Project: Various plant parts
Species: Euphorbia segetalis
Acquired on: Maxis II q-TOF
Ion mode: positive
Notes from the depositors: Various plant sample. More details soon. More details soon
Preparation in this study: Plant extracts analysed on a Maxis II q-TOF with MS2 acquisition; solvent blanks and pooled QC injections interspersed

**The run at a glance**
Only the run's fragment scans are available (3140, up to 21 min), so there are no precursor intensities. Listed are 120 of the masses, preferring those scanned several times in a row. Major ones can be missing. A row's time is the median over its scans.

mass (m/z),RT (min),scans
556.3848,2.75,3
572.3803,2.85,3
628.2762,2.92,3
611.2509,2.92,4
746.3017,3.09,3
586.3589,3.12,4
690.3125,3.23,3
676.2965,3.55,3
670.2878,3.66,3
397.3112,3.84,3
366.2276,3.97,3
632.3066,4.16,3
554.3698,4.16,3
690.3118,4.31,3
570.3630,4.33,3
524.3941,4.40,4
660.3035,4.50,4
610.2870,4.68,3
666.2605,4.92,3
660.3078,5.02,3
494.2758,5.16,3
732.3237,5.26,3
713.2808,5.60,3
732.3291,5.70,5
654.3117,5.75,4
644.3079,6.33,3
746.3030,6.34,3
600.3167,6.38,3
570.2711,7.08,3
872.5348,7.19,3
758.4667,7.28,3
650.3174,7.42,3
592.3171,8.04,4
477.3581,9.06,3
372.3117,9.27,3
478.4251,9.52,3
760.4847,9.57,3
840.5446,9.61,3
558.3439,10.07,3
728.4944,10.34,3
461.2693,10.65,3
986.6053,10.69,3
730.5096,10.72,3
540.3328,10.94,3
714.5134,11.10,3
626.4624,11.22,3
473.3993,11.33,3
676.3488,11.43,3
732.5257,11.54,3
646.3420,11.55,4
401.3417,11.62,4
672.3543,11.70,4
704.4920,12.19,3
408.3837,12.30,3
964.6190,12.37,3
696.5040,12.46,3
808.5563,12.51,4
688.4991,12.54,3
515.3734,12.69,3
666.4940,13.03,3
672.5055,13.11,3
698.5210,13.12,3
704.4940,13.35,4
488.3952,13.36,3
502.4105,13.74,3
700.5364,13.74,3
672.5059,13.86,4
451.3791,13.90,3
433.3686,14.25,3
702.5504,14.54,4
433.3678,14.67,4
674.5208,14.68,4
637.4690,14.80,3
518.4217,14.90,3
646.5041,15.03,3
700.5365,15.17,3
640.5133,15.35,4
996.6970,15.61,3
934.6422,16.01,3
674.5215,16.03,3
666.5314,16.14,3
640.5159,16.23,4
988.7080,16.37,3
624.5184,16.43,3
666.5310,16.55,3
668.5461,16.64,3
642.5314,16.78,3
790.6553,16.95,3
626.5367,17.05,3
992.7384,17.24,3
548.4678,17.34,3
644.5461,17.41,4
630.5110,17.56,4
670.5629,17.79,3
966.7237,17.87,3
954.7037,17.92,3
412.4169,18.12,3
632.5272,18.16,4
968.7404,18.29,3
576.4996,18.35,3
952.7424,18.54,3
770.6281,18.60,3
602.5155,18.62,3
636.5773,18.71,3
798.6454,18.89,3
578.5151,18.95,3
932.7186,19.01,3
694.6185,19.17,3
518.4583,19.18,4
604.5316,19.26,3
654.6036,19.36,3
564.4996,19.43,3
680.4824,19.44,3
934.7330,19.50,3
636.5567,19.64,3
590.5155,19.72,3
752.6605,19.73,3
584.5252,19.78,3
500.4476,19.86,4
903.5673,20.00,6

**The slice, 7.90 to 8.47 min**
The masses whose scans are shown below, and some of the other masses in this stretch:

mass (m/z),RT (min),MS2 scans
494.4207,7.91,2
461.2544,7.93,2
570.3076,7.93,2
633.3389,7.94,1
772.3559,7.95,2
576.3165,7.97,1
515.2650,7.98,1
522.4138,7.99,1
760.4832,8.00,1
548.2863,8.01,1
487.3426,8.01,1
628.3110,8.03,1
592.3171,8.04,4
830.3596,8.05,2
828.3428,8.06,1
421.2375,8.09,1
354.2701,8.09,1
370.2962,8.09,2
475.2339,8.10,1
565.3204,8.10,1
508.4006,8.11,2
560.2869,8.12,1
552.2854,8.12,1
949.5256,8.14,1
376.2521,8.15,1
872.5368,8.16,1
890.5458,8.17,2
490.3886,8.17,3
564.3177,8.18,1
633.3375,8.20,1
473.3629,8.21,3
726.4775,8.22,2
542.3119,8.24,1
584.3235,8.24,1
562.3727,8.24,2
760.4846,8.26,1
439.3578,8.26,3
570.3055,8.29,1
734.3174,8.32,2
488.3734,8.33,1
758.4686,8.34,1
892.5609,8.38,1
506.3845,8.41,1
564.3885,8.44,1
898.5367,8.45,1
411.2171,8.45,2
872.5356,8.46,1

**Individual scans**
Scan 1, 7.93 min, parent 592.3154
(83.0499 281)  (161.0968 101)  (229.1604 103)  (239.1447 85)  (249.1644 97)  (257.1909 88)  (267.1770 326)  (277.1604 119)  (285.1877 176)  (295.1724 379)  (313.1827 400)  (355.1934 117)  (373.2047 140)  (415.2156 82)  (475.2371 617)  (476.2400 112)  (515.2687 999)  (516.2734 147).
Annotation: Ion formula C31H46NO10+; adduct and structure open.

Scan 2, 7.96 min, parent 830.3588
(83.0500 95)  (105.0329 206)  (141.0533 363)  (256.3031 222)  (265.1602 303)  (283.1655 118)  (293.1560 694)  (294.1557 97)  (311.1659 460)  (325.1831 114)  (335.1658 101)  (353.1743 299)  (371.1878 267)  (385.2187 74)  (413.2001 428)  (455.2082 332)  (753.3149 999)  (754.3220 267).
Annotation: Ion formula C42H56NO16+; adduct and structure open. Confidence 0.99.
Peak assignments: 105.0329 C7H5O+ | 311.1659 C23H21N+• | 325.1831 C24H23N+• | 335.1658 C25H21N+• | 353.1743 C22H25O4+ | 371.1878 C25H25NO2+• | 413.2001 C17H33O11+ | 455.2082 C29H29NO4+• | 753.3149 C36H51NO16+•

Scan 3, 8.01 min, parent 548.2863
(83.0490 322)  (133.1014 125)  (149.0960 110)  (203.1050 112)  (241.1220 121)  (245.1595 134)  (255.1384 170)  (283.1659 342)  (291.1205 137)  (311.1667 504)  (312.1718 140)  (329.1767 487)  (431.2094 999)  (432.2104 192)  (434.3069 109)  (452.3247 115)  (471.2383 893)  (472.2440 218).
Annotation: By mass alone: 149.0960 C10H13O+, 83.0490 C5H7O+.

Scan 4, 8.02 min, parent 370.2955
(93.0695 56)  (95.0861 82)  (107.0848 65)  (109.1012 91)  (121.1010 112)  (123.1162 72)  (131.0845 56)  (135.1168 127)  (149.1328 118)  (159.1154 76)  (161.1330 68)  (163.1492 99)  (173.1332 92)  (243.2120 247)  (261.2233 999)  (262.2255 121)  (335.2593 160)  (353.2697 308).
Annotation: Ion formula C21H40NO4+; adduct and structure open. This scan alone may not settle the call.

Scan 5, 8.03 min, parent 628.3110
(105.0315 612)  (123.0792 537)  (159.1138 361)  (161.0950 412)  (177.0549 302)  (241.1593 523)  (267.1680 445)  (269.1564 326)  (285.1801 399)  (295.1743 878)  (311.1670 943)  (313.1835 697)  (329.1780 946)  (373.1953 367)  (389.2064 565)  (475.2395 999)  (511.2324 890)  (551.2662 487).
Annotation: Tentative composition C34H46NO10+. Confidence 0.57.
Peak assignments: 123.0792 C8H11O+ | 161.0950 C11H13O+ | 177.0549 C10H9O3+ | 241.1593 C17H21O+ | 295.1743 C13H27O7+ | 311.1670 C23H21N+• | 313.1835 C13H29O8+ | 329.1780 C23H23NO+• | 475.2395 C22H37NO10+• | 511.2324 C29H35O8+ (C5H11NO2 lost)

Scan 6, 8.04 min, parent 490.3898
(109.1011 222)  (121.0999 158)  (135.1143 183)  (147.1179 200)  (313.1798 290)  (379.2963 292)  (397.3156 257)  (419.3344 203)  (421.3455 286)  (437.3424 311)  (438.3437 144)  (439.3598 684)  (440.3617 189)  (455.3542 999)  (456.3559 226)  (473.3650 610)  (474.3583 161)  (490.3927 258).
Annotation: Ion formula C30H52NO4+; adduct and structure open. This scan alone may not settle the call.

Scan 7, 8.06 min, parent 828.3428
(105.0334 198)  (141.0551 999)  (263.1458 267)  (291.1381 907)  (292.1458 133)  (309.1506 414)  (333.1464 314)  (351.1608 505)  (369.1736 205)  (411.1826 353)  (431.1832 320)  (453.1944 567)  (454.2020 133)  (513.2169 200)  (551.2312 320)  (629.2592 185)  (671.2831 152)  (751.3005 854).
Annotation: Tentative composition C42H54NO16+. Confidence 0.54.
Peak assignments: 105.0334 C7H5O+ | 141.0551 C7H9O3+ | 291.1381 C20H19O2+ | 292.1458 C20H20O2+• | 309.1506 C23H19N+• | 333.1464 C22H21O3+ | 351.1608 C25H21NO+• | 369.1736 C15H29O10+ | 411.1826 C27H25NO3+• | 431.1832 C27H27O5+ | 453.1944 C19H33O12+ | 454.2020 C29H28NO4+ | 513.2169 C21H37O14+ | 551.2312 C24H39O14+ | 629.2592 C33H41O12+ (C9H13NO4 lost) | 671.2831 C39H43O10+ | 751.3005 C36H49NO16+•

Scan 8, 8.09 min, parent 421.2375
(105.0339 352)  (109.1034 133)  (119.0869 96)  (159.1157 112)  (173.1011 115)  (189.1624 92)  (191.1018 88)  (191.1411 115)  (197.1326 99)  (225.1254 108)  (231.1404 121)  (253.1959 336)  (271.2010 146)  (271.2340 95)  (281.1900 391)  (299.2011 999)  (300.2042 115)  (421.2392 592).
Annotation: By mass alone: 159.1157 C12H15+.

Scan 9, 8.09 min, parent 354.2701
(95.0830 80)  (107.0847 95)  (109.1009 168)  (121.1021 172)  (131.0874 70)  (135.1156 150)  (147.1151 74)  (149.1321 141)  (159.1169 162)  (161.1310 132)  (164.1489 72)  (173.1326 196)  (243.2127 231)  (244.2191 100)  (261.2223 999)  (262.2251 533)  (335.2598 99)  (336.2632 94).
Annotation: By mass alone: 149.1321 C11H17+, 109.1009 C8H13+, 107.0847 C8H11+.

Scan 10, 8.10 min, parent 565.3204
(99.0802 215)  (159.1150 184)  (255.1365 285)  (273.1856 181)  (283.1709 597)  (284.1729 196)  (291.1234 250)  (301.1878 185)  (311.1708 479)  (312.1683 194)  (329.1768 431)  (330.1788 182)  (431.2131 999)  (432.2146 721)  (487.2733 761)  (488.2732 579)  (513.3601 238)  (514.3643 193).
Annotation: Neutral losses: C6H6 to 487.2733. By mass alone: 99.0802 C6H11O+.

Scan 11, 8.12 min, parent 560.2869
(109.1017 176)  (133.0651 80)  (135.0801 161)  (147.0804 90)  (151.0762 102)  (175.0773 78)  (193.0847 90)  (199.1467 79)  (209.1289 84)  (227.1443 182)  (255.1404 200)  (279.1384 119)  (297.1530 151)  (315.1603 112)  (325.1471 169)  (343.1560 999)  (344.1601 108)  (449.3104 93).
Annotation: C30H42NO9+; most likely C30H38O9 as [M+NH4]+. No structure assigned.

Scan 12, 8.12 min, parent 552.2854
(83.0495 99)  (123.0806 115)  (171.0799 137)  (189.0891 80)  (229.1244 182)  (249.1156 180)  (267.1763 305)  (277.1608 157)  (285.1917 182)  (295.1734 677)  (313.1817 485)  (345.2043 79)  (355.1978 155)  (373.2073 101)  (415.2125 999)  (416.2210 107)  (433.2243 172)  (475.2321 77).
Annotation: By mass alone: 123.0806 C8H11O+, 83.0495 C5H7O+.

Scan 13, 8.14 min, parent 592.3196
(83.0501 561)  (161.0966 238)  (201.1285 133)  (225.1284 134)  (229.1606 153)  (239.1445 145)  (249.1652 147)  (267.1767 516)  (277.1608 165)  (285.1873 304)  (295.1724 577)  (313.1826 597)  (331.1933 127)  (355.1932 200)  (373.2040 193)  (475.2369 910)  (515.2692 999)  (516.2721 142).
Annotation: Unassigned.

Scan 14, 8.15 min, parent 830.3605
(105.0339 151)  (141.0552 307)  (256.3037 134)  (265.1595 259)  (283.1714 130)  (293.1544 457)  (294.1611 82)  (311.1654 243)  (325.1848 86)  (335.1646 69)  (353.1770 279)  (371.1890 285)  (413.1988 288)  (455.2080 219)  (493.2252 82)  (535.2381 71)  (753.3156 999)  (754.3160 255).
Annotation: Ion formula C42H56NO16+; adduct and structure open. Confidence 0.99.
Peak assignments: 105.0339 C7H5O+ | 141.0552 C7H9O3+ | 311.1654 C23H21N+• | 325.1848 C14H29O8+ | 335.1646 C22H23O3+ | 353.1770 C25H23NO+• | 371.1890 C15H31O10+ | 413.1988 C17H33O11+ | 455.2080 C29H29NO4+• | 493.2252 C22H37O12+ | 535.2381 C24H39O13+ | 753.3156 C36H51NO16+•

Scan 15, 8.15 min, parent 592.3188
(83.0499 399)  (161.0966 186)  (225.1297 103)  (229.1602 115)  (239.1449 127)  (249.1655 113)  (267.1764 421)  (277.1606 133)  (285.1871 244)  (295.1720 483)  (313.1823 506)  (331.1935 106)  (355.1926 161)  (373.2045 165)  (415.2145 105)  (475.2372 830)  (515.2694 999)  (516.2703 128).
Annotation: No annotation.

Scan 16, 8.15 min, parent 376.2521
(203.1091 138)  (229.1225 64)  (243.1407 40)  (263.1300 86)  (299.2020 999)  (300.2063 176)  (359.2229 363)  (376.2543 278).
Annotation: Ranked ion formulas (unconfirmed): C19H38NO4S+, score 0.84. Under C19H38NO4S+: assigned product ions: 359.2229 C19H35O4S+, 299.2020 C17H31O2S+, 263.1300 C12H23O4S+, 243.1407 C13H23O2S+, 203.1091 C10H19O2S+.

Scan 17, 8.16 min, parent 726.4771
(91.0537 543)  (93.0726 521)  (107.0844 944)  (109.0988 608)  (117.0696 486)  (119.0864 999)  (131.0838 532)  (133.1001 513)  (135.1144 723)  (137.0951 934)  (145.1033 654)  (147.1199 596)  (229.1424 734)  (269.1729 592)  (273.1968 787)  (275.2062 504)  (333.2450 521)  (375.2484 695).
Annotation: Tentative composition C39H68NO11+. This scan alone may not settle the call.

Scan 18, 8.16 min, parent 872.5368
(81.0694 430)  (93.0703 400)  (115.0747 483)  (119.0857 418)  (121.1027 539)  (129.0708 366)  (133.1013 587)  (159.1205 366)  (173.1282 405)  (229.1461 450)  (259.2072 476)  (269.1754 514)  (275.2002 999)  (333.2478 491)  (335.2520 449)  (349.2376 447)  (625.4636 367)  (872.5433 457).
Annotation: Tentative composition C45H78NO15+.

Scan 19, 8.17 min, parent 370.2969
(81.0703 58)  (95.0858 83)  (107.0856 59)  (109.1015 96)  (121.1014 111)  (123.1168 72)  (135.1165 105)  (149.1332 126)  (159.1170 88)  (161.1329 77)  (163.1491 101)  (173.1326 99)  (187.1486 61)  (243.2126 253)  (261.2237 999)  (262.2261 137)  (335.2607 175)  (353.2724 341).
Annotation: Tentative composition C21H40NO4+. This scan alone may not settle the call.

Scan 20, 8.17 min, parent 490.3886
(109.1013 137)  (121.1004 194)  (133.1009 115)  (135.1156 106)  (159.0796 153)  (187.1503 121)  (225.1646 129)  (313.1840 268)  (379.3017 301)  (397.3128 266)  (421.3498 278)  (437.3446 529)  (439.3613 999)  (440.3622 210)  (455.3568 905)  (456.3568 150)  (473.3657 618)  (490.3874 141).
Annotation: Ion formula C30H52NO4+; adduct and structure open. This scan alone may not settle the call.

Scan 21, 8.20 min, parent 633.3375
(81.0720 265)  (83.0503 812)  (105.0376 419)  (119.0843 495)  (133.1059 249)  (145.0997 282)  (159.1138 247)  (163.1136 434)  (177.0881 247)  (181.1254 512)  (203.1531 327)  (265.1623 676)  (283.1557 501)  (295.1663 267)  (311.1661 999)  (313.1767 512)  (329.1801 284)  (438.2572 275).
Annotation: Not annotated.

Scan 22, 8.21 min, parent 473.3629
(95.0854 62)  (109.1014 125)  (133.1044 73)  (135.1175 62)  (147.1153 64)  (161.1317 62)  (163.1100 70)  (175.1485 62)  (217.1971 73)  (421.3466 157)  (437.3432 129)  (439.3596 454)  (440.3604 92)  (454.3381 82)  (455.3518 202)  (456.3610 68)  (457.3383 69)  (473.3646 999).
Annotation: Neutral losses: H2O to 455.3518. By mass alone: 161.1317 C12H17+, 109.1014 C8H13+, 95.0854 C7H11+.

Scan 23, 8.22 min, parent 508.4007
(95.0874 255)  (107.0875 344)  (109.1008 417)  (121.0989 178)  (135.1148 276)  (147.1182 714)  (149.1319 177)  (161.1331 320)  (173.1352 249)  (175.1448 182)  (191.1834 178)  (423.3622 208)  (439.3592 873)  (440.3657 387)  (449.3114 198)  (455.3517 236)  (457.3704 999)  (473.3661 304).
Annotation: Tentative composition C30H54NO5+.

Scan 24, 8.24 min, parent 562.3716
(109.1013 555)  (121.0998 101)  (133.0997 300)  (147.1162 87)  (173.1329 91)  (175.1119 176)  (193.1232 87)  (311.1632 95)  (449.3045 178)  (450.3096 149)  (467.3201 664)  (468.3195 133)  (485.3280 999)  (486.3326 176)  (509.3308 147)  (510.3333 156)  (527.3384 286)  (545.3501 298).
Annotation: C32H52NO7+; most likely C32H48O7 as [M+NH4]+. No structure assigned.

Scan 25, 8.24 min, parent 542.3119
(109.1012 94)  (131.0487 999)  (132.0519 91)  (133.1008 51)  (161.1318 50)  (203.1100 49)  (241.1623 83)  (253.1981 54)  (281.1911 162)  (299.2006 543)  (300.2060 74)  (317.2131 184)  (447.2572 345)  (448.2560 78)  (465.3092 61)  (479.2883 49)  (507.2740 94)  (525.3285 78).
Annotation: C31H44NO7+; most likely C31H40O7 as [M+NH4]+. No structure assigned. Confidence 0.80.
Chance of each structure for C31H40O7 [M+NH4]+: CC(=O)OCC1CC(OC(=O)C=Cc2ccccc2)C(=O)C(C)=CC2C(CCC3(C)OC3CC1O)C2(C)C (0.18) | something else (0.82)
Peak assignments: 109.1012 C8H13+ | 131.0487 C9H7O+ | 161.1318 C12H17+ | 299.2006 C20H27O2+ | 317.2131 C23H27N+• | 507.2740 C31H39O6+ (H2O + NH3 lost)

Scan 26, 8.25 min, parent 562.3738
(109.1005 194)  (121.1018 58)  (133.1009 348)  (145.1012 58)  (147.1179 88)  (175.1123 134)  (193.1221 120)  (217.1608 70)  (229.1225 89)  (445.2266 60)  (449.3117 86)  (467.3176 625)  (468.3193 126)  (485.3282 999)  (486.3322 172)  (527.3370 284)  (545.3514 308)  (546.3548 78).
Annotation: C32H52NO7+; most likely C32H48O7 as [M+NH4]+. No structure assigned.

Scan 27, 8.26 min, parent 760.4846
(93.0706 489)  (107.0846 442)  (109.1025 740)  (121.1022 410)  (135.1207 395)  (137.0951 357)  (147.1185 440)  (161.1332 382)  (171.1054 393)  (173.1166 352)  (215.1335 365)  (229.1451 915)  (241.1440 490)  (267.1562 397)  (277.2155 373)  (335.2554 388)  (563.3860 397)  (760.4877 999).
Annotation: By mass alone: 107.0846 C8H11+.

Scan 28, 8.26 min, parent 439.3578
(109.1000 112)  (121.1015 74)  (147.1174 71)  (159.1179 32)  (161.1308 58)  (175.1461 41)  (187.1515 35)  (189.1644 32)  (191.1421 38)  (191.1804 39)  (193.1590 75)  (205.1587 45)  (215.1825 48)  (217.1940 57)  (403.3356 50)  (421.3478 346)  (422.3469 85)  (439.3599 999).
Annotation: Neutral losses: 2 H2O to 403.3356.

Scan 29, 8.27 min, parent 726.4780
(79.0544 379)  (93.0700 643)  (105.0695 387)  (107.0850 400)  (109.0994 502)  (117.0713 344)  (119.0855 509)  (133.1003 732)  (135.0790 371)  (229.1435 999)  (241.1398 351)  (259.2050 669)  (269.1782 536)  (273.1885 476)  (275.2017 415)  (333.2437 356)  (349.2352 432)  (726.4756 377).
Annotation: Ion formula C39H68NO11+; adduct and structure open. Confidence 0.97.
Peak assignments: 79.0544 C6H7+ | 93.0700 C7H9+ | 105.0695 C8H9+ | 107.0850 C8H11+ | 119.0855 C9H11+ | 229.1435 C12H21O4+ | 259.2050 C18H27O+ | 333.2437 C24H31N+• | 349.2352 C21H33O4+ | 726.4756 C39H68NO11+ (precursor)

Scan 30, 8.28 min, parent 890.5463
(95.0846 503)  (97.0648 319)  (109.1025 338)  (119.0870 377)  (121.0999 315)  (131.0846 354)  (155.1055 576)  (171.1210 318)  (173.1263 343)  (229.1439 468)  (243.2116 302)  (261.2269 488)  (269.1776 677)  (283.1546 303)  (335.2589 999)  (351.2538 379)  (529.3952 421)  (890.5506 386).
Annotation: Tentative composition C45H80NO16+. Confidence 0.66.
Peak assignments: 95.0846 C7H11+ | 97.0648 C6H9O+ | 131.0846 C10H11+ | 155.1055 C9H15O2+ | 229.1439 C12H21O4+ | 269.1776 C18H23NO+• | 283.1546 C15H23O5+ | 335.2589 C24H33N+• | 351.2538 C21H35O4+ | 890.5506 C45H80NO16+ (precursor)

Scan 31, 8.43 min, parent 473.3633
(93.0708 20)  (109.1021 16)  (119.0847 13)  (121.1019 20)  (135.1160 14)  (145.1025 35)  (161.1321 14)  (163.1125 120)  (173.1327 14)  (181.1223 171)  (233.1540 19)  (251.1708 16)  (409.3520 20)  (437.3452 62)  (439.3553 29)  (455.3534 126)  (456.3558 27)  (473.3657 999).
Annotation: By mass alone: 173.1327 C13H17+, 161.1321 C12H17+, 135.1160 C10H15+, 119.0847 C9H11+.

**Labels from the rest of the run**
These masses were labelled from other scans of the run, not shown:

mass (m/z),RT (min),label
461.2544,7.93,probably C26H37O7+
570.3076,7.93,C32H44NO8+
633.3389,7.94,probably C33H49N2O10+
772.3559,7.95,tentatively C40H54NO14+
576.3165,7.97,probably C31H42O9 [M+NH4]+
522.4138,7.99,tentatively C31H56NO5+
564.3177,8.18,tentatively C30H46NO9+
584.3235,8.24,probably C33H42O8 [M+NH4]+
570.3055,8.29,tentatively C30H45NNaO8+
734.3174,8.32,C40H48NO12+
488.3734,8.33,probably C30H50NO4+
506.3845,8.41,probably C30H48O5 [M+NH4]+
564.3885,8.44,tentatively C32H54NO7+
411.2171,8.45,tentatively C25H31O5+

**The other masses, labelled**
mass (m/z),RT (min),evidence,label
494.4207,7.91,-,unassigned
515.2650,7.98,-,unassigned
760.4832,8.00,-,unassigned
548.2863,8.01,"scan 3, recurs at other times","unassigned (perhaps background, or a peak's tail)"
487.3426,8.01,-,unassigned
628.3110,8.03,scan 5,tentatively C34H46NO10+
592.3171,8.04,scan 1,probably C31H46NO10+
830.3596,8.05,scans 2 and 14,C42H56NO16+
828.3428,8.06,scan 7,tentatively C42H54NO16+
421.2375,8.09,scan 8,unassigned
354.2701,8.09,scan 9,unassigned
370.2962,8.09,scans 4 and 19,probably C21H40NO4+
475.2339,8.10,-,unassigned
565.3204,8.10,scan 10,unassigned
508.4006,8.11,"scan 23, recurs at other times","tentatively C30H54NO5+ (perhaps background, or a peak's tail)"
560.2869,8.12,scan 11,probably C30H38O9 [M+NH4]+
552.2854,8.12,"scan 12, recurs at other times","unassigned (perhaps background, or a peak's tail)"
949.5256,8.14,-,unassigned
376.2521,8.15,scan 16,unassigned
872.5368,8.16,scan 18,tentatively C45H78NO15+
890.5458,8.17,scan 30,tentatively C45H80NO16+
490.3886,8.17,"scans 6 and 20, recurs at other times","probably C30H52NO4+ (perhaps background, or a peak's tail)"
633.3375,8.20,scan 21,unassigned
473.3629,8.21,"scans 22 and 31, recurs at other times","unassigned (perhaps background, or a peak's tail)"
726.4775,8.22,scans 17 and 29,tentatively C39H68NO11+
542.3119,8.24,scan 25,probably C31H40O7 [M+NH4]+
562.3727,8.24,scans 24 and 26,probably C32H48O7 [M+NH4]+
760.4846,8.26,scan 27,unassigned
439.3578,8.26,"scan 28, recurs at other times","unassigned (perhaps background, or a peak's tail)"
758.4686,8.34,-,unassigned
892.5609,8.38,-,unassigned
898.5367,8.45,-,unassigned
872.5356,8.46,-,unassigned